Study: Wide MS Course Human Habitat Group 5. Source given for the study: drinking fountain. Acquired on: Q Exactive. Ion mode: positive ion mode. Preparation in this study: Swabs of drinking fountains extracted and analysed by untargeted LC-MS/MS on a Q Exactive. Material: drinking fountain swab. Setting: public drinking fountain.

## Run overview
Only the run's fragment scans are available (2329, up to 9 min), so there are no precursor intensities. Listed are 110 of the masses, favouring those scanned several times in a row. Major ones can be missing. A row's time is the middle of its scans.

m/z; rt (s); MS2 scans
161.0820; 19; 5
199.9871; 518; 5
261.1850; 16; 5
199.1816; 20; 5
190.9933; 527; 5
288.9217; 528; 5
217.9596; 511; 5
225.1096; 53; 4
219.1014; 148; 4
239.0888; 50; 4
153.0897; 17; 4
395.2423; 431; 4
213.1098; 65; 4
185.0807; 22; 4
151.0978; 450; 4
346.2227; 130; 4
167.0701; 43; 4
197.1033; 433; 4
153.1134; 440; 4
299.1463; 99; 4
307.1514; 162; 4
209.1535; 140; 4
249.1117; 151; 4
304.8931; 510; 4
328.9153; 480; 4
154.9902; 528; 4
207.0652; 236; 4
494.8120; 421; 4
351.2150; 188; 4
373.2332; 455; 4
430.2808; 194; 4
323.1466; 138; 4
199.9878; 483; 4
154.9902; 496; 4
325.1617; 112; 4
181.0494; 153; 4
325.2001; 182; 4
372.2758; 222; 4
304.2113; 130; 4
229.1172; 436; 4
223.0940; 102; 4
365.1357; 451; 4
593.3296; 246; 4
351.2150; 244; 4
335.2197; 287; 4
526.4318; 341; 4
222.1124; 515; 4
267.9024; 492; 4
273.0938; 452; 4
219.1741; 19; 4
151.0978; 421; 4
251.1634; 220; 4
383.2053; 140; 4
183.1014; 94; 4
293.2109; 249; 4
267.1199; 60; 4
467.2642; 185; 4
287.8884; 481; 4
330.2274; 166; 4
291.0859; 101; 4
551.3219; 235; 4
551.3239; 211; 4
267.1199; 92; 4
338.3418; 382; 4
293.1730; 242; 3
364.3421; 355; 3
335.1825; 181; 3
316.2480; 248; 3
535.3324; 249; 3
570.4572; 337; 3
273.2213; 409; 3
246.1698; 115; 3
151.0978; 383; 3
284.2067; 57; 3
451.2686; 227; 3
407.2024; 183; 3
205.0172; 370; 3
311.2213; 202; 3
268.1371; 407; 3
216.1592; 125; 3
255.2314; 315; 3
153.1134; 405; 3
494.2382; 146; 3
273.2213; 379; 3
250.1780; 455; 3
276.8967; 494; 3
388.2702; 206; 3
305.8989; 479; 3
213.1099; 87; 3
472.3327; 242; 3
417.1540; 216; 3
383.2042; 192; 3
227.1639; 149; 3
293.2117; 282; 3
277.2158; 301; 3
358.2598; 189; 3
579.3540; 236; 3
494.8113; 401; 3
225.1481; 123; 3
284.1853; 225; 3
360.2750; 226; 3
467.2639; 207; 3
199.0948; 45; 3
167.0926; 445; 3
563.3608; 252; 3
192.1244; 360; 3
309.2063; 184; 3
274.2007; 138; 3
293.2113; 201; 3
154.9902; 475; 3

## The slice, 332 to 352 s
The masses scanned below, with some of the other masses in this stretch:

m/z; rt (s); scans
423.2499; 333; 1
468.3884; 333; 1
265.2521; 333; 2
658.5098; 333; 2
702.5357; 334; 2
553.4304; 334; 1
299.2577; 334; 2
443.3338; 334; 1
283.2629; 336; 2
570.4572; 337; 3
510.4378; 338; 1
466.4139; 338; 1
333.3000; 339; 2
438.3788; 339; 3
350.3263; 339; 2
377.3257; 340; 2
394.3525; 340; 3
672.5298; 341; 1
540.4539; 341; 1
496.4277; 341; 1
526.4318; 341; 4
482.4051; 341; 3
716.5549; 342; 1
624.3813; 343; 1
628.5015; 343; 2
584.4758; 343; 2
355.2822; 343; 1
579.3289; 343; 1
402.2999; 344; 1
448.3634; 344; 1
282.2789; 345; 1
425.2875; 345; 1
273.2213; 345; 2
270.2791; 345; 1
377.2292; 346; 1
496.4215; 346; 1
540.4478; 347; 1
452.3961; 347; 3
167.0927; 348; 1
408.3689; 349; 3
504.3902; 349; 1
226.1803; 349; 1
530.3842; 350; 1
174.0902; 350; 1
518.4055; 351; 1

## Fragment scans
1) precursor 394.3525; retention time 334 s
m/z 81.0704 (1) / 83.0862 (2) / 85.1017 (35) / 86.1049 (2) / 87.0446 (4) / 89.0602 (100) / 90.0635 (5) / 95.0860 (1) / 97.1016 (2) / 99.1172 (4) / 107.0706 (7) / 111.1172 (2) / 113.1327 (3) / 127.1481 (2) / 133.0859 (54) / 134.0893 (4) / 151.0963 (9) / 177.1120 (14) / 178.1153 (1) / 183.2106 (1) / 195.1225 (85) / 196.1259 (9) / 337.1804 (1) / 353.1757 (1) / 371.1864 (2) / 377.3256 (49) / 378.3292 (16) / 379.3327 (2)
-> Ion C21H48NO5+, likely [M+NH4]+ of C21H44O5; structure open. Estimated probability 0.97. Likely class: Organooxygen compounds.
Fragment ions: 377.3256 = C21H45O5+ | 195.1225 = C8H19O5+ | 151.0963 = C6H15O4+ | 107.0706 = C4H11O3+ | 87.0446 = C4H7O2+ | 85.1017 = C6H13+

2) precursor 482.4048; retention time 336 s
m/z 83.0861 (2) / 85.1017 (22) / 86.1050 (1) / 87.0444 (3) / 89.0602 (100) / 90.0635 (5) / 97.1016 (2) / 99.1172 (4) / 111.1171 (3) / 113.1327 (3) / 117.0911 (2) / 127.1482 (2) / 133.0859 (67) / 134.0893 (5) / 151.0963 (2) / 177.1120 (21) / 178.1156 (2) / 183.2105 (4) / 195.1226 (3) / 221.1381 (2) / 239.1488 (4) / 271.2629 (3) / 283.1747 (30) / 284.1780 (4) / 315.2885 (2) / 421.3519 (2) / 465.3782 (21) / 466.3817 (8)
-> Ion C25H56NO7+, likely [M+NH4]+ of C25H52O7; structure open. Estimated probability 0.99. Likely class: Organooxygen compounds.
Fragment ions: 465.3782 = C25H53O7+ | 283.1747 = C12H27O7+ | 85.1017 = C6H13+

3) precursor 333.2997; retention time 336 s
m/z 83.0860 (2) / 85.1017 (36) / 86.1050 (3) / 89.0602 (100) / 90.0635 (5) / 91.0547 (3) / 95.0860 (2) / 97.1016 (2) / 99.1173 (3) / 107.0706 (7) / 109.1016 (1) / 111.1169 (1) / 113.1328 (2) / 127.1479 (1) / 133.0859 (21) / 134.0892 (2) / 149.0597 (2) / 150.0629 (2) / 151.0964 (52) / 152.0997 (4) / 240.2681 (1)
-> The ion is C19H41O4+. Estimated probability 1.00. Likely class: Organooxygen compounds.
Fragment ions: 151.0964 = C6H15O4+ | 107.0706 = C4H11O3+ | 85.1017 = C6H13+

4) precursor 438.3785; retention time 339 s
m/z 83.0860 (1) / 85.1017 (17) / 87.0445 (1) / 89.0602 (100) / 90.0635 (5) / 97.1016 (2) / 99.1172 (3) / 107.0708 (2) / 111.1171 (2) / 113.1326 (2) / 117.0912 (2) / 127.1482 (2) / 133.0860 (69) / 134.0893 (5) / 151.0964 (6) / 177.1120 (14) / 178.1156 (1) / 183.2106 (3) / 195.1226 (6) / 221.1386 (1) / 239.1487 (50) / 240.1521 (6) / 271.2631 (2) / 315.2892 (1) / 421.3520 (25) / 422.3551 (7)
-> Ion C23H52NO6+, likely [M+NH4]+ of C23H48O6; structure open. Estimated probability 0.99. Likely class: Organooxygen compounds.
Fragment ions: 421.3520 = C23H49O6+ | 239.1487 = C10H23O6+ | 195.1226 = C8H19O5+ | 151.0964 = C6H15O4+ | 85.1017 = C6H13+

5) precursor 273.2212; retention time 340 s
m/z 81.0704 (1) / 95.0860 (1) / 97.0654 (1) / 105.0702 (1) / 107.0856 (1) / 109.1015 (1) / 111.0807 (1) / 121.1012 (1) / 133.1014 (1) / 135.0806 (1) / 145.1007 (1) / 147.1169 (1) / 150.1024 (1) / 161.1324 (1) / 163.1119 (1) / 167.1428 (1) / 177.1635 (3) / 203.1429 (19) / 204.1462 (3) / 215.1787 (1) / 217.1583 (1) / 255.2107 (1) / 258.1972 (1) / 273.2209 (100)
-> Ion C19H29O+, likely [M+H]+ of C19H28O; structure open. Estimated probability 0.92.
Fragment ions: 273.2209 = C19H29O+ precursor | 217.1583 = C15H21O+ | 203.1429 = C14H19O+ | 177.1635 = C13H21+ | 167.1428 = C11H19O+ | 135.0806 = C9H11O+ | 121.1012 = C9H13+ | 109.1015 = C8H13+ | 95.0860 = C7H11+ | 81.0704 = C6H9+

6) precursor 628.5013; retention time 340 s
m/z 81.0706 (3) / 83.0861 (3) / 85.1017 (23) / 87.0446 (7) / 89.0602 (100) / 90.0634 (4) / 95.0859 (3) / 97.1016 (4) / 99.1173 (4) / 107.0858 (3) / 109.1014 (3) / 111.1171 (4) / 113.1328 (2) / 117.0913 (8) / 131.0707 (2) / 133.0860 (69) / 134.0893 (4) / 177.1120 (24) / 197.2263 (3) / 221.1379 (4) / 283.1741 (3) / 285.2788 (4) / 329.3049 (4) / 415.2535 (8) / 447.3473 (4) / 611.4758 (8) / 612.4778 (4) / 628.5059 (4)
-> Tentatively CCCCCCCCCCCCCCOCCOCCOCCOCCOCCOCCOCCOCCOCCO or a related isomer (C32H66O10, [M+NH4]+). Estimated probability 0.61. Likely class: Organooxygen compounds.
Fragment ions: 628.5059 = C32H70NO10+ precursor | 611.4758 = C32H67O10+ | 415.2535 = C18H39O10+ | 221.1379 = C10H21O5+ | 177.1120 = C8H17O4+ | 133.0860 = C6H13O3+ | 117.0913 = C6H13O2+ | 97.1016 = C7H13+ | 89.0602 = C4H9O2+ | 87.0446 = C4H7O2+ | 85.1017 = C6H13+

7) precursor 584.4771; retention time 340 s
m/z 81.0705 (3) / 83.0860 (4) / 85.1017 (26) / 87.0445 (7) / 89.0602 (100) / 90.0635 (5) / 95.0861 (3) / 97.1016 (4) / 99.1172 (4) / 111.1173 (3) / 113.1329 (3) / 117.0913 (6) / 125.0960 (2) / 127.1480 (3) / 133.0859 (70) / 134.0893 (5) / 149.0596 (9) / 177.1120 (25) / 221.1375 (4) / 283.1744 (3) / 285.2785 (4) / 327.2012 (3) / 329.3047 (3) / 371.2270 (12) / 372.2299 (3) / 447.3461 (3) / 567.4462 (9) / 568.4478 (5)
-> Low-mass fragments fit 133.0859 C6H13O3+, 117.0913 C6H13O2+, 89.0602 C4H9O2+, 87.0445 C4H7O2+, 85.1017 C6H13+. Formula: undetermined. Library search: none.

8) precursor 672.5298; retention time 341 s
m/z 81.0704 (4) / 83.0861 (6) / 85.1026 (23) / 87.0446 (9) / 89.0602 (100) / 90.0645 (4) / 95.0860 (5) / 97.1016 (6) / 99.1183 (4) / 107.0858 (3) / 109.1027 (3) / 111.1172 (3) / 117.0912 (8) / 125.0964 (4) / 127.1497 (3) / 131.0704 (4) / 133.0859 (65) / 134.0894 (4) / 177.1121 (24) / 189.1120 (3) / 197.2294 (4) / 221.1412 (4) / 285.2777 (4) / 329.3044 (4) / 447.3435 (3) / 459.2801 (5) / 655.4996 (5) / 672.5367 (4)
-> Low-mass fragments fit 133.0859 C6H13O3+, 117.0912 C6H13O2+, 97.1016 C7H13+, 95.0860 C7H11+, 89.0602 C4H9O2+, 87.0446 C4H7O2+, 83.0861 C6H11+. Formula: undetermined. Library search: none.

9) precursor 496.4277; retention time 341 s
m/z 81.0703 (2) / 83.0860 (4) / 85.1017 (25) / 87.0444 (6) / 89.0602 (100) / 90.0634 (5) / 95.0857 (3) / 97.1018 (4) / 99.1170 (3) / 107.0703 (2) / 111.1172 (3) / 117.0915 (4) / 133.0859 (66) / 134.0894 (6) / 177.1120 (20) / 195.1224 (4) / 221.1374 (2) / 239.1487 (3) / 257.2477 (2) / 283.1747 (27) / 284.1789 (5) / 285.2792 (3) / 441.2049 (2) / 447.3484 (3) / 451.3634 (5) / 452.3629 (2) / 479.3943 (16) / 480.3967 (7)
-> Low-mass fragments fit 133.0859 C6H13O3+, 89.0602 C4H9O2+, 87.0444 C4H7O2+, 85.1017 C6H13+. Formula: undetermined. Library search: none.

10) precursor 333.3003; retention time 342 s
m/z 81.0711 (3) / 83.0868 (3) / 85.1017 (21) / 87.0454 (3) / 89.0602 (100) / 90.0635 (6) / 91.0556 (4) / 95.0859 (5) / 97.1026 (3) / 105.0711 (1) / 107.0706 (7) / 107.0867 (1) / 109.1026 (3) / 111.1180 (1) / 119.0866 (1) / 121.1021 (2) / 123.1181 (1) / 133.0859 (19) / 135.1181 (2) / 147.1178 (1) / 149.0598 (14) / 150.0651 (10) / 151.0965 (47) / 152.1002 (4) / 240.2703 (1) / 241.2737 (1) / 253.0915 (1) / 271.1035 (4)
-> Tentatively 2-[2-(2-tridecoxyethoxy)ethoxy]ethanol, CCCCCCCCCCCCCOCCOCCOCCO or a related isomer (C19H40O4, [M+H]+). Estimated probability 0.61. Likely class: Organooxygen compounds.
Fragment ions: 151.0965 = C6H15O4+ | 107.0706 = C4H11O3+ | 95.0859 = C7H11+ | 85.1017 = C6H13+

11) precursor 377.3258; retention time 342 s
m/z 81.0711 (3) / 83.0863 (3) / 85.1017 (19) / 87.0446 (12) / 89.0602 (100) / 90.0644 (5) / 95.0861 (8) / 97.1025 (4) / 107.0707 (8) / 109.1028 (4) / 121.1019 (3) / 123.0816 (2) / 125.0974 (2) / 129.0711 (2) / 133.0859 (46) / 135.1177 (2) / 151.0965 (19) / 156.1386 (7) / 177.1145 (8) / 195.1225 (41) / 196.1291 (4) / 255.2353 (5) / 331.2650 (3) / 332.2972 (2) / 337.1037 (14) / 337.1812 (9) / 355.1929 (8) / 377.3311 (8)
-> Appears at about the same time as scan 1, and the two masses fit one molecule, C21H44O5, as [M+NH4]+ there and [M+H]+ here. The ion is then C21H45O5+.
Fragment ions: 377.3311 = C21H45O5+ precursor | 195.1225 = C8H19O5+ | 151.0965 = C6H15O4+ | 107.0707 = C4H11O3+ | 95.0861 = C7H11+ | 87.0446 = C4H7O2+ | 85.1017 = C6H13+
Chance of each structure for C21H44O5 [M+H]+: 0.43 2-[2-[2-(2-tridecoxyethoxy)ethoxy]ethoxy]ethanol, CCCCCCCCCCCCCOCCOCCOCCOCCO | 0.05 2-[2-[2-[2-(11-methyldodecoxy)ethoxy]ethoxy]ethoxy]ethanol, CC(C)CCCCCCCCCCOCCOCCOCCOCCO | 0.52 not listed

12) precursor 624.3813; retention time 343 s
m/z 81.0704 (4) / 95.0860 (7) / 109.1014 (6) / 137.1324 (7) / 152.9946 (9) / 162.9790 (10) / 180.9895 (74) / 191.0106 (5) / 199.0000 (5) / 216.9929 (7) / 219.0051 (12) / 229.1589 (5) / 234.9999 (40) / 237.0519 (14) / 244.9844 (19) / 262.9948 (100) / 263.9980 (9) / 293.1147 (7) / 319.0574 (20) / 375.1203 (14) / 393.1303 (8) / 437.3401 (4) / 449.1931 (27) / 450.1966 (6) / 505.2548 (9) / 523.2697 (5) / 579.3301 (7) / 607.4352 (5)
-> Low-mass fragments fit 137.1324 C10H17+, 109.1014 C8H13+, 95.0860 C7H11+. Formula: undetermined. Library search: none.

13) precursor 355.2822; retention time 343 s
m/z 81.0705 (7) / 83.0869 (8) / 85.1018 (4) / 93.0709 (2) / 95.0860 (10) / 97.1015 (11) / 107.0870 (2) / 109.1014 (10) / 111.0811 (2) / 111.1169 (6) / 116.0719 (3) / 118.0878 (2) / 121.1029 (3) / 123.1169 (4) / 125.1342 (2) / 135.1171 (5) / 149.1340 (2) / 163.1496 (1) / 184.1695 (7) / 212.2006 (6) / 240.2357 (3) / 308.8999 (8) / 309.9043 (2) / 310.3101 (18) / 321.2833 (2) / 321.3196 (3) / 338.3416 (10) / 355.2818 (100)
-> Comes out with scan 10, and together they fit one molecule, C19H40O4, as [M+H]+ there and [M+Na]+ here. That would make the ion C19H40NaO4+.

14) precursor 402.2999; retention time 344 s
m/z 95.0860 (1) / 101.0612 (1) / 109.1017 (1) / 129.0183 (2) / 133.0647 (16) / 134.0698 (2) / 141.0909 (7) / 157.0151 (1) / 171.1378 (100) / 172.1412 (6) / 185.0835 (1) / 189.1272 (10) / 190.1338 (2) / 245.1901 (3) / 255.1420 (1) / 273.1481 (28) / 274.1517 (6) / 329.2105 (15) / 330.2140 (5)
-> Best formula C25H39NO3 as [M+H]+; not identified further.
Fragment ions: 329.2105 = C21H29O3+ | 273.1481 = C17H21O3+ | 189.1272 = C13H17O+ | 171.1378 = C10H19O2+ | 141.0909 = C8H13O2+ | 133.0647 = C9H9O+

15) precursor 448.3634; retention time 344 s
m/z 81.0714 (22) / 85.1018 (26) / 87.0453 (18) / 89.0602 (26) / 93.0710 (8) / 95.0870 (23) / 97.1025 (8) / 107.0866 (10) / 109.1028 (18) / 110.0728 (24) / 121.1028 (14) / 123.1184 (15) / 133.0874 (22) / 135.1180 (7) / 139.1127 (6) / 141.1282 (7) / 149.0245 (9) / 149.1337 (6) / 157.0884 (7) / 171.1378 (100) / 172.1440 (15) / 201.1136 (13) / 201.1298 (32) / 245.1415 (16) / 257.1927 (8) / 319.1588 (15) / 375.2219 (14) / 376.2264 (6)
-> Tentative composition C24H50NO6+.

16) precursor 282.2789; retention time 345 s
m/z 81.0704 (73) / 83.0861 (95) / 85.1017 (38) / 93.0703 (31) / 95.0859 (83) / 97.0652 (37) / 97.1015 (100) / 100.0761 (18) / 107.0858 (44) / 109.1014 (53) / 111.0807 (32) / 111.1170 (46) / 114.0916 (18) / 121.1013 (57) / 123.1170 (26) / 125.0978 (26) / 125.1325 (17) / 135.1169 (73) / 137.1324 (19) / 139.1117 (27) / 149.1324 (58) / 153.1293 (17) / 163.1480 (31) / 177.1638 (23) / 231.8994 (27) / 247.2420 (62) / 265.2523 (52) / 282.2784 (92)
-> Tentatively the lipid FA 18:1 amide (C18H35NO, [M+H]+). Estimated probability 0.63.
Fragment ions: 282.2784 = C18H36NO+ precursor | 265.2523 = C18H33O+ | 247.2420 = C18H31+ | 149.1324 = C11H17+ | 139.1117 = C9H15O+ | 137.1324 = C10H17+ | 135.1169 = C10H15+ | 125.1325 = C9H17+ | 123.1170 = C9H15+ | 121.1013 = C9H13+ | 114.0916 = C6H12NO+ | 111.1170 = C8H15+ | 111.0807 = C7H11O+ | 109.1014 = C8H13+ | 107.0858 = C8H11+ | 100.0761 = C5H10NO+ | 97.1015 = C7H13+ | 97.0652 = C6H9O+ | 95.0859 = C7H11+ | 93.0703 = C7H9+ | 85.1017 = C6H13+ | 83.0861 = C6H11+ | 81.0704 = C6H9+

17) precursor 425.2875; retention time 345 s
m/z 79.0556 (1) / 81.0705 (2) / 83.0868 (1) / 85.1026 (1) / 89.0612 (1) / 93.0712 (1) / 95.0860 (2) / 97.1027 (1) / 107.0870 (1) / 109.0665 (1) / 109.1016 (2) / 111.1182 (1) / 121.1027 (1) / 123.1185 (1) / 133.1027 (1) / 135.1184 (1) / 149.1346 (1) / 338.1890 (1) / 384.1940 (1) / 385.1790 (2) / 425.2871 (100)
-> The ion is C22H42NaO6+. This ion alone may not settle the call.

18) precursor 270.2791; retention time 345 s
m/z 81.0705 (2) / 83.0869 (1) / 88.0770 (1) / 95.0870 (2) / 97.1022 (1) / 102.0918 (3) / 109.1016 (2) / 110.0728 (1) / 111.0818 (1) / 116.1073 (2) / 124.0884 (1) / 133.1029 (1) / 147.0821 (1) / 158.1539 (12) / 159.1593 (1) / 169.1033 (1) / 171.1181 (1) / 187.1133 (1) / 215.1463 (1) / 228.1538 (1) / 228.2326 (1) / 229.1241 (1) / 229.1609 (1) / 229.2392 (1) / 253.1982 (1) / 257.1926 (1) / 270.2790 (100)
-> Ion C17H36NO+, likely [M+H]+ of C17H35NO; structure open. Estimated probability 0.88.
Fragment ions: 270.2790 = C17H36NO+ precursor | 228.2326 = C14H30NO+ | 158.1539 = C9H20NO+ | 116.1073 = C6H14NO+ | 109.1016 = C8H13+ | 102.0918 = C5H12NO+ | 97.1022 = C7H13+ | 81.0705 = C6H9+
Chance of each structure for C17H35NO [M+H]+: 0.27 N-octylnonanamide, CCCCCCCCNC(=O)CCCCCCCC | 0.04 7-methyl-N-octyloctanamide, CCCCCCCCNC(=O)CCCCCC(C)C | 0.69 not listed

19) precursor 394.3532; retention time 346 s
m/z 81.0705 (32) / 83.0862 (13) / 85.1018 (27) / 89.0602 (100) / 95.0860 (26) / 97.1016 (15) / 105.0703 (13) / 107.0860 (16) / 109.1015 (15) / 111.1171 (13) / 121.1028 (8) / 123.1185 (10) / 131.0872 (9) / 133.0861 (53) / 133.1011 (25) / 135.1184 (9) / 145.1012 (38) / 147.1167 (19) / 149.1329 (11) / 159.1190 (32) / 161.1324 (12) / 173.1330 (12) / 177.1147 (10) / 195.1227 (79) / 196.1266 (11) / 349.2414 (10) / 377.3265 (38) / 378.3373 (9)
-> Tentative composition C21H48NO5+. This scan alone may not settle the call. Estimated probability 0.78.
Fragment ions: 377.3265 = C21H45O5+ | 195.1227 = C8H19O5+ | 173.1330 = C13H17+ | 161.1324 = C12H17+ | 149.1329 = C11H17+ | 147.1167 = C11H15+ | 145.1012 = C11H13+ | 133.1011 = C10H13+ | 111.1171 = C8H15+ | 109.1015 = C8H13+ | 107.0860 = C8H11+ | 105.0703 = C8H9+ | 97.1016 = C7H13+ | 95.0860 = C7H11+ | 85.1018 = C6H13+ | 83.0862 = C6H11+ | 81.0705 = C6H9+
Chance of each structure for C21H44O5 [M+NH4]+: 0.17 2-[2-[2-(2-tridecoxyethoxy)ethoxy]ethoxy]ethanol, CCCCCCCCCCCCCOCCOCCOCCOCCO | 0.83 not listed

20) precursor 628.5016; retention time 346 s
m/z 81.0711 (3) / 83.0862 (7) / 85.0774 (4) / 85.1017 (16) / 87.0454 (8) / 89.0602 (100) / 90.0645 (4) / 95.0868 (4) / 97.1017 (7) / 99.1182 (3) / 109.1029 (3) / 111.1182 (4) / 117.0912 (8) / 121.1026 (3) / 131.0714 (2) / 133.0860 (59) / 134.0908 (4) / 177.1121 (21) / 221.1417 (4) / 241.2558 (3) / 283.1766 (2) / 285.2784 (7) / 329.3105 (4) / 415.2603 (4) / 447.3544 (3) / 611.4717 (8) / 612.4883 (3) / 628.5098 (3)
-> Tentatively CCCCCCCCCCCCCCOCCOCCOCCOCCOCCOCCOCCOCCOCCO or a related isomer (C32H66O10, [M+NH4]+). Estimated probability 0.61. Likely class: Organooxygen compounds.
Fragment ions: 611.4717 = C32H67O10+ | 285.2784 = C18H37O2+ | 177.1121 = C8H17O4+ | 133.0860 = C6H13O3+ | 117.0912 = C6H13O2+ | 97.1017 = C7H13+ | 89.0602 = C4H9O2+ | 85.1017 = C6H13+ | 83.0862 = C6H11+

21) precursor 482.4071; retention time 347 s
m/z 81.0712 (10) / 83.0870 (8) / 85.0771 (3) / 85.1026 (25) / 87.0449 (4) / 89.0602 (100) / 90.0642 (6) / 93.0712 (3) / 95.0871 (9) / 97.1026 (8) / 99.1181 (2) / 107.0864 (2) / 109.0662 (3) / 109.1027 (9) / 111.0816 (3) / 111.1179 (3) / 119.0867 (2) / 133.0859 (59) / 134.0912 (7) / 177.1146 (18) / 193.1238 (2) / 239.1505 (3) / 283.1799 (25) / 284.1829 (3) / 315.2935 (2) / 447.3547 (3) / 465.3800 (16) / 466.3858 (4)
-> Tentative composition C25H56NO7+. This scan alone may not settle the call. Estimated probability 0.51.
Fragment ions: 465.3800 = C25H53O7+
Chance of each structure for C25H52O7 [M+NH4]+: 0.17 CCCCCCCCCCCCCOCCOCCOCCOCCOCCOCCO | 0.05 CC(C)CCCCCCCCCCOCCOCCOCCOCCOCCOCCO | 0.78 not listed

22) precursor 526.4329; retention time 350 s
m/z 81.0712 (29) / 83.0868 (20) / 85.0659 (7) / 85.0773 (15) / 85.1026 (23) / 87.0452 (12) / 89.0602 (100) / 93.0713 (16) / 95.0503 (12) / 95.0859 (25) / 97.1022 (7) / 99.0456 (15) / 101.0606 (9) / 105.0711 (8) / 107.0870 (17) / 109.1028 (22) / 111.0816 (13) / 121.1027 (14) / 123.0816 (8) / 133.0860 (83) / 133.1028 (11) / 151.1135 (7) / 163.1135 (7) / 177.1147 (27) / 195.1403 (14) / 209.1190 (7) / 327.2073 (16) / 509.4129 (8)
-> Tentative composition C27H60NO8+. This scan alone may not settle the call.

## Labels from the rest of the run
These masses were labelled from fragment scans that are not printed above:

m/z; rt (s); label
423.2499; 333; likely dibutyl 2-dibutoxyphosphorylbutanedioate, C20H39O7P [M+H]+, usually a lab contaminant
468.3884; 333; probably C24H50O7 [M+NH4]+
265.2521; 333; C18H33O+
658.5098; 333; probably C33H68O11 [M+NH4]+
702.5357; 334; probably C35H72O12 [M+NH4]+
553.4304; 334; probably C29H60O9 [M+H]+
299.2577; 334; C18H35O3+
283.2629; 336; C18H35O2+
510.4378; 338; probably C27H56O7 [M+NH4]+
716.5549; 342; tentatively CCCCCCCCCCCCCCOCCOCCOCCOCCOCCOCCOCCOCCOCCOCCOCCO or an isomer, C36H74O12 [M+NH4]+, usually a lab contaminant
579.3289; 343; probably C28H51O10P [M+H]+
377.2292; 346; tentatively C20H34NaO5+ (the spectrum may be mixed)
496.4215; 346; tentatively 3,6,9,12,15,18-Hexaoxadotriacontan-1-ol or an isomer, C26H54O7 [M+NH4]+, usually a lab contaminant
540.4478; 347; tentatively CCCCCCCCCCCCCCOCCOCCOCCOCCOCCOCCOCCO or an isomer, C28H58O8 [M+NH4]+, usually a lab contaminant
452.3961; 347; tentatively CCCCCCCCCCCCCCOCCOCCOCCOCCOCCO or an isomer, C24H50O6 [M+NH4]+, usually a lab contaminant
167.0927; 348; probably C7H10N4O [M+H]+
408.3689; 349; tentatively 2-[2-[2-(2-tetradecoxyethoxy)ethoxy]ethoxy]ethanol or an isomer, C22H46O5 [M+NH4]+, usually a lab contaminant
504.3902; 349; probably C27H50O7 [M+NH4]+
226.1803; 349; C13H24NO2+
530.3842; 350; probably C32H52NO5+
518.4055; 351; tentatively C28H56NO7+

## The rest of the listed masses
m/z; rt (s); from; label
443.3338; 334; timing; probably [M+Na]+ of the molecule that gives 438.3788 (C23H48O6), in a PEG-type series, so probably a contaminant
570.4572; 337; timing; probably [M+NH4]+ of the molecule that gives 553.4304 (C29H60O9)
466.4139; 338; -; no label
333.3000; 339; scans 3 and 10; tentatively 2-[2-(2-tridecoxyethoxy)ethoxy]ethanol or an isomer, C19H40O4 [M+H]+, usually a lab contaminant
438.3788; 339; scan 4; probably C23H48O6 [M+NH4]+, in a PEG-type series, so probably a contaminant
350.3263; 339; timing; probably [M+NH4]+ of the molecule that gives 333.3000 (tentatively 2-[2-(2-tridecoxyethoxy)ethoxy]ethanol or an isomer), usually a lab contaminant
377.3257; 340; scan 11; probably C21H44O5 [M+H]+
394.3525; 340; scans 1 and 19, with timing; probably [M+NH4]+ of the molecule that gives 377.3257 (C21H44O5)
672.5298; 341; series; likely an ethoxylated polymer, one of a series with steps of C2H4O
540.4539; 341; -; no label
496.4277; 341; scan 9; no label
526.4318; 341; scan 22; tentatively C27H60NO8+, in a PEG-type series, so probably a contaminant
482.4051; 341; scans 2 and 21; probably C25H52O7 [M+NH4]+, in a PEG-type series, so probably a contaminant
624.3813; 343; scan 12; no label
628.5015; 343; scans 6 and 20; tentatively CCCCCCCCCCCCCCOCCOCCOCCOCCOCCOCCOCCOCCOCCO or an isomer, C32H66O10 [M+NH4]+, usually a lab contaminant
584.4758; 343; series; likely an ethoxylated polymer, one of a series with steps of C2H4O
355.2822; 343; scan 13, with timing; probably [M+Na]+ of the molecule that gives 333.3000 (tentatively 2-[2-(2-tridecoxyethoxy)ethoxy]ethanol or an isomer), usually a lab contaminant
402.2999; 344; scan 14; probably C25H39NO3 [M+H]+
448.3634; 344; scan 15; tentatively C24H50NO6+
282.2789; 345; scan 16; tentatively FA 18:1 amide, C18H35NO [M+H]+, usually a lab contaminant
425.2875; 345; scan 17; probably C22H42NaO6+
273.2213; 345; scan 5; probably C19H28O [M+H]+
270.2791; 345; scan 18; probably C17H35NO [M+H]+
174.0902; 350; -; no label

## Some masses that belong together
- At 334 s, 2 masses probably come from one molecule, C29H60O9: 553.4304 [M+H]+ and 570.4572 [M+NH4]+.
- At 339 s, 3 masses probably come from one molecule, tentatively 2-[2-(2-tridecoxyethoxy)ethoxy]ethanol or an isomer (C19H40O4), usually a lab contaminant: 333.3000 [M+H]+, 355.2822 [M+Na]+ and 350.3263 [M+NH4]+.
- At 339 s, 2 masses probably come from one molecule, C23H48O6, in a PEG-type series, so probably a contaminant: 438.3788 [M+NH4]+ and 443.3338 [M+Na]+.
- At 340 s, 2 masses probably come from one molecule, C21H44O5: 377.3257 [M+H]+ and 394.3525 [M+NH4]+.